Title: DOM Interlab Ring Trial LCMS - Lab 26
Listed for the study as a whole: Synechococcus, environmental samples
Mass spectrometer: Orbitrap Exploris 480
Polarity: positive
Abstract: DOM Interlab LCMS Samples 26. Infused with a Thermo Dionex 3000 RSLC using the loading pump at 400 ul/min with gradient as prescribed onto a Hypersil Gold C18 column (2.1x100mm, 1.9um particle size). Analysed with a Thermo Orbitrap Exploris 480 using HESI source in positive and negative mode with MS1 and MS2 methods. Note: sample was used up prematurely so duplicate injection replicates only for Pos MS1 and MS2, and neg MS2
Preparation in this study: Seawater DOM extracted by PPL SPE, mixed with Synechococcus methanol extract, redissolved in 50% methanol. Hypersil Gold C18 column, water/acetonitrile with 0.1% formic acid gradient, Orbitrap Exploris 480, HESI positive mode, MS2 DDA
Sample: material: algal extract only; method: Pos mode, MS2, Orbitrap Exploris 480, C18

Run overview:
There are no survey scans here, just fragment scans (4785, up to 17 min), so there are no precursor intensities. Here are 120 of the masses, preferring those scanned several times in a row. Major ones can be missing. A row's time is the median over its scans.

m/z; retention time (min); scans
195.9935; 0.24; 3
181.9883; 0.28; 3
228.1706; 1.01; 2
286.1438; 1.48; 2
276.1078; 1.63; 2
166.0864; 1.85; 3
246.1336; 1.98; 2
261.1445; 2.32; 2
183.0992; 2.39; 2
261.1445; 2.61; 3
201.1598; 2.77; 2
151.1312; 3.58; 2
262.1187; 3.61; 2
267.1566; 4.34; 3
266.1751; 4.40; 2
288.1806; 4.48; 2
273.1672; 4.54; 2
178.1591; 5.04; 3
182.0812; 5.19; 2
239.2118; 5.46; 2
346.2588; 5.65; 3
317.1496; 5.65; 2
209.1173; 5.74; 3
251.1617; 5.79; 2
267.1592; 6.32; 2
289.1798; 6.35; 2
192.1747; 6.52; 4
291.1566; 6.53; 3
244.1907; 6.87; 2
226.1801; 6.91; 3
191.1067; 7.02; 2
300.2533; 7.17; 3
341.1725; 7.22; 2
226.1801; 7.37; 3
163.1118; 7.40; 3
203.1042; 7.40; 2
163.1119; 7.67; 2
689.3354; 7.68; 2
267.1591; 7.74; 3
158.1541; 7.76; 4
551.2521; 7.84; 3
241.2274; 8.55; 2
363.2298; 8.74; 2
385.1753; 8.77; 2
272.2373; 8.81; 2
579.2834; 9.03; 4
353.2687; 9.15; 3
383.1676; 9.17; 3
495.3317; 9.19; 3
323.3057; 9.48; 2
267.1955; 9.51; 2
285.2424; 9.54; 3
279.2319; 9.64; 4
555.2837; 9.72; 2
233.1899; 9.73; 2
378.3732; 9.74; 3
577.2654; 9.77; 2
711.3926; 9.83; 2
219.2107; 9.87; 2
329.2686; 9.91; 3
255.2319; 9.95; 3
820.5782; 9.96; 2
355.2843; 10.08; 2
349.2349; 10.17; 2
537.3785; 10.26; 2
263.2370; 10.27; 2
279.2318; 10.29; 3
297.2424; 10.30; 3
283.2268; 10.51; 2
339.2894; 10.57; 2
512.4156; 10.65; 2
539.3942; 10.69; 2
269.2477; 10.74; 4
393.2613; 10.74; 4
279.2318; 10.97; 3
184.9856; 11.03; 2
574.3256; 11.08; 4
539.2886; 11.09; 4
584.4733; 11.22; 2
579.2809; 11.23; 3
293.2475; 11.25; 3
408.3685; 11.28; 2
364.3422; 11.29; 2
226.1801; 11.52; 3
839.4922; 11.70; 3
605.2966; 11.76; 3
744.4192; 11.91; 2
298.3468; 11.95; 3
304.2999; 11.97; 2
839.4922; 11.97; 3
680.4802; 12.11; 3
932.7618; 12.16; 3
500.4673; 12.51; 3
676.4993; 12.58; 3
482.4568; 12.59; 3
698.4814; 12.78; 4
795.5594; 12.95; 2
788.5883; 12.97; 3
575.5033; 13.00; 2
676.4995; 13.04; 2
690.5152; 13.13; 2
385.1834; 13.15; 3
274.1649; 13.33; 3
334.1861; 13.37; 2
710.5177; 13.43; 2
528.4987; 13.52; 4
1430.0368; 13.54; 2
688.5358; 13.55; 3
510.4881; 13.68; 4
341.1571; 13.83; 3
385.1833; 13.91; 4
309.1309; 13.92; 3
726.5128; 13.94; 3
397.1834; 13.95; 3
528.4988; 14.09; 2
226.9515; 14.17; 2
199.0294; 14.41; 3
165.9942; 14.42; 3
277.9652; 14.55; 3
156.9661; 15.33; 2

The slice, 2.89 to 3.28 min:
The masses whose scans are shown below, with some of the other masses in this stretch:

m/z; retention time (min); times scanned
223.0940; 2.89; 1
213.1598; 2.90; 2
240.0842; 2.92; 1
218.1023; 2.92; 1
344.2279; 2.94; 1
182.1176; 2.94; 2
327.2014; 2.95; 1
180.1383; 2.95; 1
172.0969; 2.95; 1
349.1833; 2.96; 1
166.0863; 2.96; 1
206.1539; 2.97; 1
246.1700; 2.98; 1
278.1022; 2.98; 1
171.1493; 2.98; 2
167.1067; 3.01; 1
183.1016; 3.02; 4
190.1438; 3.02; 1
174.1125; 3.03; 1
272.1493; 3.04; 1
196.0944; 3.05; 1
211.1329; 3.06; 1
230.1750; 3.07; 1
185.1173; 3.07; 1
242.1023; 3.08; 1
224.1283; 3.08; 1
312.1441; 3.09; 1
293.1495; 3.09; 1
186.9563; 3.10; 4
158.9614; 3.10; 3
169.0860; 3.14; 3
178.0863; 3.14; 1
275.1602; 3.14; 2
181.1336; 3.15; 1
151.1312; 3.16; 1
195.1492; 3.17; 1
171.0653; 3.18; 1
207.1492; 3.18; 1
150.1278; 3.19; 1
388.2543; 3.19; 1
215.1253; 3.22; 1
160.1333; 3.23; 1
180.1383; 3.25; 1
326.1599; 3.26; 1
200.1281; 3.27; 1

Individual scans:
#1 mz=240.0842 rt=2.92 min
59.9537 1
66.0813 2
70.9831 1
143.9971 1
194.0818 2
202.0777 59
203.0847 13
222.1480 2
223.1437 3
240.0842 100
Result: The ion is C9H15NNaO5+. Another ion of the same compound would help confirm this.

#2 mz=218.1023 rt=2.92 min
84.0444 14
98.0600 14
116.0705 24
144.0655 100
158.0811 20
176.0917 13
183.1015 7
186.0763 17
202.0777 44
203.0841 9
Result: Likely formula C9H15NO5 ([M+H]+, ion C9H16NO5+). (p = 0.91). Likely class: Carboxylic acids and derivatives.
Fragment ions:
  186.0763 C8H12NO4+
  176.0917 C7H14NO4+
  158.0811 C7H12NO3+
  144.0655 C6H10NO3+
  116.0705 C5H10NO2+
  98.0600 C5H8NO+
  84.0444 C4H6NO+
Chance of each structure for C9H15NO5 [M+H]+:
  dimethyl (2S)-2-acetamidopentanedioate, COC(=O)CCC(NC(C)=O)C(=O)OC: 0.17
  2-(propanoylamino)hexanedioic acid, CCC(=O)NC(CCCC(=O)O)C(=O)O (in silico): 0.05
  not listed: 0.78

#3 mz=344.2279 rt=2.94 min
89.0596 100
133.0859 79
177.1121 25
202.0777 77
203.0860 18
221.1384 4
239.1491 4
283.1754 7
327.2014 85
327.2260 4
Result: [M+NH4]+ of C14H30O8: heptaethylene glycol, OCCOCCOCCOCCOCCOCCOCCO. (p = 0.92). Likely class: Organooxygen compounds.
Fragment ions:
  327.2014 C14H31O8+
  283.1754 C12H27O7+
  239.1491 C10H23O6+
  177.1121 C8H17O4+
  133.0859 C6H13O3+
  89.0596 C4H9O2+
Chance of each structure for C14H30O8 [M+NH4]+:
  heptaethylene glycol, OCCOCCOCCOCCOCCOCCOCCO: 0.92
  not listed: 0.08

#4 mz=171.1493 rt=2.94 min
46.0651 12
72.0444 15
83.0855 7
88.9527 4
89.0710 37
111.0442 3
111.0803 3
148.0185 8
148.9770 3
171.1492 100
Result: Likely formula C9H18N2O ([M+H]+, ion C9H19N2O+). (p = 0.98).
Fragment ions:
  171.1492 precursor
  111.0803 C7H11O+
  89.0710 C3H9N2O+
  83.0855 C6H11+
  72.0444 C3H6NO+
  46.0651 C2H8N+
Chance of each structure for C9H18N2O [M+H]+:
  3-Cyclohexyl-1,1-dimethylurea, CN(C)C(=O)NC1CCCCC1: 0.45
  not listed: 0.55

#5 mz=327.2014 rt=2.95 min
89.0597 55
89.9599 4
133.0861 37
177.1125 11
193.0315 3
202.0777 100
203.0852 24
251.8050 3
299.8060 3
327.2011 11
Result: Elutes with scan 3, and the two masses fit one molecule, C14H30O8, as [M+NH4]+ there and [M+H]+ here. So this ion is probably C14H31O8+.

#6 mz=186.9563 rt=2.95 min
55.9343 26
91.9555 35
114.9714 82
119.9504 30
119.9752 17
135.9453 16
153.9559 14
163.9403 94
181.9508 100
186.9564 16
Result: Likely inorganic or metal-containing ion. (p = 0.80)

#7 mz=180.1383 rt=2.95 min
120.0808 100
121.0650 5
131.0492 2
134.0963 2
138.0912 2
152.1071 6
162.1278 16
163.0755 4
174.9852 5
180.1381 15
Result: The ion is C11H18NO+. (p = 1.00).
Fragment ions:
  180.1381 precursor
  162.1278 C11H16N+
  152.1071 C9H14NO+
  121.0650 C8H9O+
  120.0808 C8H10N+

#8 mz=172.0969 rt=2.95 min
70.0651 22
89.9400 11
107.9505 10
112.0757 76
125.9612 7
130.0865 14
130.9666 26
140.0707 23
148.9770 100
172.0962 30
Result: The ion is C8H14NO3+. Another ion of the same compound would help confirm this.

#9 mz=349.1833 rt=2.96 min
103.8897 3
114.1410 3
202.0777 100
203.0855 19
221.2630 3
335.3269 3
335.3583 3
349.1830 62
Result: Comes out with scan 3, and the two masses fit one molecule, C14H30O8, as [M+NH4]+ there and [M+Na]+ here. The ion is then C14H30NaO8+.

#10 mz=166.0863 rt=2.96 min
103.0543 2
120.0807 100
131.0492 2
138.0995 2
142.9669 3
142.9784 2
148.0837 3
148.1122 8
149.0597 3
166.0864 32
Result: The ion is C9H12NO2+. (p = 1.00).
Fragment ions:
  166.0864 precursor
  120.0807 C8H10N+

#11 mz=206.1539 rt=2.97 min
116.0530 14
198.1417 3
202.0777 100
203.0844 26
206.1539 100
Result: Ion formula probably C13H20NO+.

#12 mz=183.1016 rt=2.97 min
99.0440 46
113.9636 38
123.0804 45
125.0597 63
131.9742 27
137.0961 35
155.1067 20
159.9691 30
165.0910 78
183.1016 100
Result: The ion is C10H15O3+. (p = 1.00).
Fragment ions:
  183.1016 precursor
  165.0910 C10H13O2+
  155.1067 C9H15O2+
  137.0961 C9H13O+
  125.0597 C7H9O2+
  123.0804 C8H11O+
  99.0440 C5H7O2+

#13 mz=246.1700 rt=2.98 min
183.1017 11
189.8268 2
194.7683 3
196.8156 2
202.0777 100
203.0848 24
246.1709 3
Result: Ion formula probably C12H24NO4+. Another ion of the same compound would help confirm this. Much of the strong signal is not assigned to this ion.

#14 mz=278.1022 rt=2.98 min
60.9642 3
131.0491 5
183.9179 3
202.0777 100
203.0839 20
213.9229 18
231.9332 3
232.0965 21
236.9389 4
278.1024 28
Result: Ion formula probably C14H16NO5+. Another ion of the same compound would help confirm this. Much of the strong signal is not assigned to this ion.

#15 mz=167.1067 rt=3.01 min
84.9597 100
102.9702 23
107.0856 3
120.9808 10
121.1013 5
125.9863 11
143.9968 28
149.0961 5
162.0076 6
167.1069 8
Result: Ion formula probably C10H15O2+. Much of the strong signal is not assigned to this ion.

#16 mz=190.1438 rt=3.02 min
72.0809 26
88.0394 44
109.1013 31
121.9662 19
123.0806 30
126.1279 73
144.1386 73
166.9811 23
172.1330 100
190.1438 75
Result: Likely formula C9H19NO3 ([M+H]+, ion C9H20NO3+). (p = 0.99). Likely class: Carboxylic acids and derivatives.
Fragment ions:
  190.1438 precursor
  172.1330 C9H18NO2+
  144.1386 C8H18NO+
  126.1279 C8H16N+
  123.0806 C8H11O+
  109.1013 C8H13+
  88.0394 C3H6NO2+
  72.0809 C4H10N+
Chance of each structure for C9H19NO3 [M+H]+:
  2-amino-3-hydroxynonanoic acid, CCCCCCC(O)C(N)C(=O)O: 0.11
  CCCCCC(O)C(NC)C(=O)O (in silico): 0.08
  not listed: 0.81

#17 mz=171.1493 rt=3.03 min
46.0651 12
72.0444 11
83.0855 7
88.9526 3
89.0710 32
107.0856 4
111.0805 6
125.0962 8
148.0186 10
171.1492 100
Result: Likely formula C9H18N2O ([M+H]+, ion C9H19N2O+). (p = 0.97).
Fragment ions:
  171.1492 precursor
  125.0962 C8H13O+
  111.0805 C7H11O+
  107.0856 C8H11+
  89.0710 C3H9N2O+
  83.0855 C6H11+
  72.0444 C3H6NO+
  46.0651 C2H8N+
Chance of each structure for C9H18N2O [M+H]+:
  3-Cyclohexyl-1,1-dimethylurea, CN(C)C(=O)NC1CCCCC1: 0.44
  not listed: 0.56

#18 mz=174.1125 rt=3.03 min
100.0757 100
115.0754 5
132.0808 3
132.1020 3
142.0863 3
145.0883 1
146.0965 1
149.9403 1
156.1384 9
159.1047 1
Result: Likely formula C8H15NO3 ([M+H]+, ion C8H16NO3+). (p = 0.99).
Fragment ions:
  115.0754 C6H11O2+
  100.0757 C5H10NO+
Chance of each structure for C8H15NO3 [M+H]+:
  methyl 3-morpholin-4-ylpropanoate, COC(=O)CCN1CCOCC1: 0.12
  not listed: 0.88

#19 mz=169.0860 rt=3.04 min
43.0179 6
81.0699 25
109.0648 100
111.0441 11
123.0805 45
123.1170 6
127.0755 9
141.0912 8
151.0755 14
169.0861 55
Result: Likely formula C9H12O3 ([M+H]+, ion C9H13O3+). (p = 0.83).
Fragment ions:
  169.0861 precursor
  151.0755 C9H11O2+
  141.0912 C8H13O2+
  127.0755 C7H11O2+
  123.0805 C8H11O+
  111.0441 C6H7O2+
  109.0648 C7H9O+
  81.0699 C6H9+
  43.0179 C2H3O+
Chance of each structure for C9H12O3 [M+H]+:
  3-methyl-2-(3-oxobutyl)-2H-furan-5-one, CC(=O)CCC1OC(=O)C=C1C: 0.27
  3,5-dimethyl-5-(2-oxopropyl)furan-2-one, CC(=O)CC1(C)C=C(C)C(=O)O1: 0.14
  CC(=O)CCC1=C(C)COC1=O (in silico): 0.05
  not listed: 0.54

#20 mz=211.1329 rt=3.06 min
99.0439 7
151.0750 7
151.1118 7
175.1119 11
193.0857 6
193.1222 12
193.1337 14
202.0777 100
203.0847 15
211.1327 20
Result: Likely formula C12H18O3 ([M+H]+, ion C12H19O3+).

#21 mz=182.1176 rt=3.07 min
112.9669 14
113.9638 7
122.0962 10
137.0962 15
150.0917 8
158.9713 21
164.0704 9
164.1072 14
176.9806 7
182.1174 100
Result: Likely formula C10H15NO2 ([M+H]+, ion C10H16NO2+).

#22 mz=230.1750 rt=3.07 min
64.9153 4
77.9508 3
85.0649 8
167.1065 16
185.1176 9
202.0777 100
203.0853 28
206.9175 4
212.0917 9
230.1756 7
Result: Ion formula probably C12H24NO3+. This spectrum alone may not be enough to confirm it. Much of the strong signal is not assigned to this ion.

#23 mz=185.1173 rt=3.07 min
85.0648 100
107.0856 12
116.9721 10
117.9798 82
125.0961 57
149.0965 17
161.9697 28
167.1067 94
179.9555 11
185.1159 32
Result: Likely formula C10H16O3 ([M+H]+, ion C10H17O3+). (p = 0.83).
Fragment ions:
  185.1159 precursor
  167.1067 C10H15O2+
  149.0965 C10H13O+
  125.0961 C8H13O+
  107.0856 C8H11+
  85.0648 C5H9O+

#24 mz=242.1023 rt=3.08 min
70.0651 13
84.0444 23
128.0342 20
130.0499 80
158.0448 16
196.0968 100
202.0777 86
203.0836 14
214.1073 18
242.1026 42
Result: The ion is C11H16NO5+. (p = 1.00). Likely class: Carboxylic acids and derivatives.
Fragment ions:
  242.1026 precursor
  214.1073 C10H16NO4+
  196.0968 C10H14NO3+
  158.0448 C6H8NO4+
  130.0499 C5H8NO3+
  128.0342 C5H6NO3+
  84.0444 C4H6NO+
  70.0651 C4H8N+

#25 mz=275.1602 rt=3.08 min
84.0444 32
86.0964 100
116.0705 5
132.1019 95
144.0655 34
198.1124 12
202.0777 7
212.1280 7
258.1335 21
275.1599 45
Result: Level 3: related to the [M+H]+ ion of gamma-Glutamylleucine, CC(C)CC(N=C(O)CCC(N)C(=O)O)C(=O)O, with +CH2 (+14.0157 Da). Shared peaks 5, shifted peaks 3. Likely C12H22N2O5, observed as [M+H]+. Probably one more CH2 (methylated form or homolog); the site is not known.
Fragment ions:
  275.1599 precursor
  258.1335 C12H20NO5+
  212.1280 C11H18NO3+
  198.1124 C10H16NO3+
  144.0655 C6H10NO3+
  132.1019 C6H14NO2+
  116.0705 C5H10NO2+
  86.0964 C5H12N+
  84.0444 C4H6NO+

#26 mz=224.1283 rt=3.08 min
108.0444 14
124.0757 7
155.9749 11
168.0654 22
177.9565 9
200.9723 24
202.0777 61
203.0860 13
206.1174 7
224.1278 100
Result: Ion formula probably C12H18NO3+. Another ion of the same compound would help confirm this.

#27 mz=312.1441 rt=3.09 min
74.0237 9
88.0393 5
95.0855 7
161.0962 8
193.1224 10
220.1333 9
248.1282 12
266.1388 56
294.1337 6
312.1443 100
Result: 3-Pyrrolidineacetic acid, 2-carboxy-4-[(1Z,3E,5R)-5-carboxy-1-methyl-1,3-hexadien-1-yl]-, (2S,3S,4S)-, C15H21NO6, [M+H]+, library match (level 2). SMILES C(=O)(O)CC1C(C(C)=CC=CC(C)C(=O)O)CNC1C(=O)O. Belongs to Carboxylic acids and derivatives.
Fragment ions:
  312.1443 precursor
  294.1337 C15H20NO5+
  266.1388 C14H20NO4+
  248.1282 C14H18NO3+
  220.1333 C13H18NO2+
  193.1224 C12H17O2+
  161.0962 C11H13O+
  95.0855 C7H11+
  88.0393 C3H6NO2+
  74.0237 C2H4NO2+

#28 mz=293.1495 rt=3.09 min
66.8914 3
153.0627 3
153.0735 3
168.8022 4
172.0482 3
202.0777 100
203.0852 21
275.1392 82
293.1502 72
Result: Ion formula probably C15H21N2O4+. A better scan would help confirm this.

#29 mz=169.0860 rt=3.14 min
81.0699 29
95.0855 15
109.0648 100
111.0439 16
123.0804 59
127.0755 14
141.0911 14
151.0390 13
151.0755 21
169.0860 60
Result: Likely formula C9H12O3 ([M+H]+, ion C9H13O3+). (p = 0.82).
Fragment ions:
  169.0860 precursor
  151.0755 C9H11O2+
  141.0911 C8H13O2+
  127.0755 C7H11O2+
  123.0804 C8H11O+
  111.0439 C6H7O2+
  109.0648 C7H9O+
  95.0855 C7H11+
  81.0699 C6H9+
Chance of each structure for C9H12O3 [M+H]+:
  3-methyl-2-(3-oxobutyl)-2H-furan-5-one, CC(=O)CCC1OC(=O)C=C1C: 0.11
  3,5-dimethyl-5-(2-oxopropyl)furan-2-one, CC(=O)CC1(C)C=C(C)C(=O)O1: 0.04
  8-oxaspiro[4.5]decane-7,9-dione, O=C1CC2(CCCC2)CC(=O)O1: 0.03
  not listed: 0.82

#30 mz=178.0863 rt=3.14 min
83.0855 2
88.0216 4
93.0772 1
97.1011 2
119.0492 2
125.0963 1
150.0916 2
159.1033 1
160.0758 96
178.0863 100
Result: The ion is C10H12NO2+. (p = 1.00).
Fragment ions:
  178.0863 precursor
  160.0758 C10H10NO+
Chance of each structure for C10H11NO2 [M+H]+:
  2-oxo-N-(p-tolyl)propanamide, CC(=O)C(=O)Nc1ccc(C)cc1: 0.06
  5-Hydroxytryptophol, OCCc1c[nH]c2ccc(O)cc12: 0.05
  not listed: 0.89

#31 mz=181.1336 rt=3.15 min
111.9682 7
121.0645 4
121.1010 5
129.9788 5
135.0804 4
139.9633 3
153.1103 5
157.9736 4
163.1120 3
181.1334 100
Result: Ion formula probably C10H17N2O+. This spectrum alone may not be enough to confirm it.

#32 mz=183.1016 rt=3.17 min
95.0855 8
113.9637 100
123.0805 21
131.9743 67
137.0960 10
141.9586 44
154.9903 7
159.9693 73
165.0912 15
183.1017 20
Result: The ion is C10H15O3+. A better scan would help confirm this. Much of the strong signal is not assigned to this ion.

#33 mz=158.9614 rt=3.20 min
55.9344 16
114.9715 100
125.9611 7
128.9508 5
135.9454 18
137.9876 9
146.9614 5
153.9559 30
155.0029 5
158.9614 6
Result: Likely salt cluster ion. (p = 0.80)

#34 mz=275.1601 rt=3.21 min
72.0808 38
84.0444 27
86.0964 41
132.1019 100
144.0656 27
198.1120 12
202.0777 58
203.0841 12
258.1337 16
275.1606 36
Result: Likely formula C12H22N2O5 ([M+H]+, ion C12H23N2O5+). (p = 0.95). Likely class: Carboxylic acids and derivatives.
Fragment ions:
  275.1606 precursor
  258.1337 C12H20NO5+
  198.1120 C10H16NO3+
  144.0656 C6H10NO3+
  132.1019 C6H14NO2+
  86.0964 C5H12N+
  84.0444 C4H6NO+
  72.0808 C4H10N+
Chance of each structure for C12H22N2O5 [M+H]+:
  COC(=O)C(N)CCC(=O)NC(CC(C)C)C(=O)O (in silico): 0.08
  CCC(C)C(NC(=O)CCC(N)C(=O)OC)C(=O)O (in silico): 0.03
  not listed: 0.89

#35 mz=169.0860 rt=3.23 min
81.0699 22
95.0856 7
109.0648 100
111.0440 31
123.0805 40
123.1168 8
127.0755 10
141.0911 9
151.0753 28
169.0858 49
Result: The ion is C9H13O3+. (p = 1.00).
Fragment ions:
  169.0858 precursor
  151.0753 C9H11O2+
  141.0911 C8H13O2+
  127.0755 C7H11O2+
  123.0805 C8H11O+
  111.0440 C6H7O2+
  109.0648 C7H9O+
  95.0856 C7H11+
  81.0699 C6H9+
Chance of each structure for C9H12O3 [M+H]+:
  3-methyl-2-(3-oxobutyl)-2H-furan-5-one, CC(=O)CCC1OC(=O)C=C1C: 0.09
  Epoxyoxophorone, CC1(C)CC(=O)C2OC2(C)C1=O: 0.04
  2-(3-oxobutyl)cyclopentane-1,3-dione, CC(=O)CCC1C(=O)CCC1=O: 0.03
  CC(=O)CCC1=C(C)COC1=O (in silico): 0.03
  not listed: 0.81

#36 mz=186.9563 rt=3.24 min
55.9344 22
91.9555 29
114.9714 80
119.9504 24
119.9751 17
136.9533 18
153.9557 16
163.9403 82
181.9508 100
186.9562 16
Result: Likely inorganic or metal-containing ion. (p = 0.80)

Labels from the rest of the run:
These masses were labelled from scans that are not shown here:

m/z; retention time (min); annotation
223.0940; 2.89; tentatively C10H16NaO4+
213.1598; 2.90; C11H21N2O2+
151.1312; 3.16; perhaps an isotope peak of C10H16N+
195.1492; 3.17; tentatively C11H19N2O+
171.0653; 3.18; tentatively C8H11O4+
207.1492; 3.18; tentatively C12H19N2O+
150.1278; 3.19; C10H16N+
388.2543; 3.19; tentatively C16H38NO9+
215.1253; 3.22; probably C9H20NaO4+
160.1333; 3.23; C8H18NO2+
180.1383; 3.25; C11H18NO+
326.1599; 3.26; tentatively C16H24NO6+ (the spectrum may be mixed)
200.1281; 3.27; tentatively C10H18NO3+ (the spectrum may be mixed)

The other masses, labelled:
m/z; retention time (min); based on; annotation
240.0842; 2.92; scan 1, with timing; probably [M+Na]+ of the molecule that gives 218.1023 (C9H15NO5)
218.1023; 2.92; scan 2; probably C9H15NO5 [M+H]+
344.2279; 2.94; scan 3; heptaethylene glycol, C14H30O8 [M+NH4]+, usually a lab contaminant
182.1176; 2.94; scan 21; probably C10H15NO2 [M+H]+
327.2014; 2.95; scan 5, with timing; probably [M+H]+ of the molecule that gives 344.2279 (heptaethylene glycol), usually a lab contaminant
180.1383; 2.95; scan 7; C11H18NO+
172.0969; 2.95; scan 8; probably C8H14NO3+
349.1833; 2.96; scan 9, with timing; probably [M+Na]+ of the molecule that gives 344.2279 (heptaethylene glycol), usually a lab contaminant
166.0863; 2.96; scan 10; C9H12NO2+
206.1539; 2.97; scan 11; tentatively C13H20NO+
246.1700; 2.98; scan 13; tentatively C12H24NO4+ (the spectrum may be mixed)
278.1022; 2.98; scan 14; tentatively C14H16NO5+ (the spectrum may be mixed)
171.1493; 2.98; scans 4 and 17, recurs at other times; probably C9H18N2O [M+H]+ (perhaps background, or a peak's tail)
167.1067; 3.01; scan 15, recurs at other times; tentatively C10H15O2+ (the spectrum may be mixed) (perhaps background, or a peak's tail)
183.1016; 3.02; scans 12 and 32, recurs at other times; C10H15O3+ (perhaps background, or a peak's tail)
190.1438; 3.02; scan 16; probably C9H19NO3 [M+H]+
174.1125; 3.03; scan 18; probably C8H15NO3 [M+H]+
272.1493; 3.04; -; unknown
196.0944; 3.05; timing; probably [M+Na]+ of the molecule that gives 174.1125 (C8H15NO3)
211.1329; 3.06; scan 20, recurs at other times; probably C12H18O3 [M+H]+ (perhaps background, or a peak's tail)
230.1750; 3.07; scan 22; tentatively C12H24NO3+ (the spectrum may be mixed)
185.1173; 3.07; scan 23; probably C10H16O3 [M+H]+
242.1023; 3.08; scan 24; C11H16NO5+
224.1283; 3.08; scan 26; tentatively C12H18NO3+
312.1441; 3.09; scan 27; putatively 3-Pyrrolidineacetic acid, 2-carboxy-4-[(1Z,3E,5R)-5-carboxy-1-methyl-1,3-hexadien-1-yl]-, (2S,3S,4S)-, C15H21NO6 [M+H]+
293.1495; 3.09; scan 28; tentatively C15H21N2O4+
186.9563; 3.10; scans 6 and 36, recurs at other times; probably an inorganic or metal-containing ion (perhaps background, or a peak's tail)
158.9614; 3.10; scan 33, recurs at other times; probably a salt cluster ion (perhaps background, or a peak's tail)
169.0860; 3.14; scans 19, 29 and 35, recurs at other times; probably C9H12O3 [M+H]+ (perhaps background, or a peak's tail)
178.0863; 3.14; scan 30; C10H12NO2+
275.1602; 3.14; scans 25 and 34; probably C12H22N2O5 [M+H]+
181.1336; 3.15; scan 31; tentatively C10H17N2O+

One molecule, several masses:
- At 2.92 min, 2 masses probably come from one molecule, C9H15NO5: 218.1023 [M+H]+ and 240.0842 [M+Na]+.
- At 2.94 min, 3 masses probably come from one molecule, heptaethylene glycol (C14H30O8), usually a lab contaminant: 344.2279 [M+NH4]+, 327.2014 [M+H]+ and 349.1833 [M+Na]+.
- At 3.03 min, 2 masses probably come from one molecule, C8H15NO3: 174.1125 [M+H]+ and 196.0944 [M+Na]+.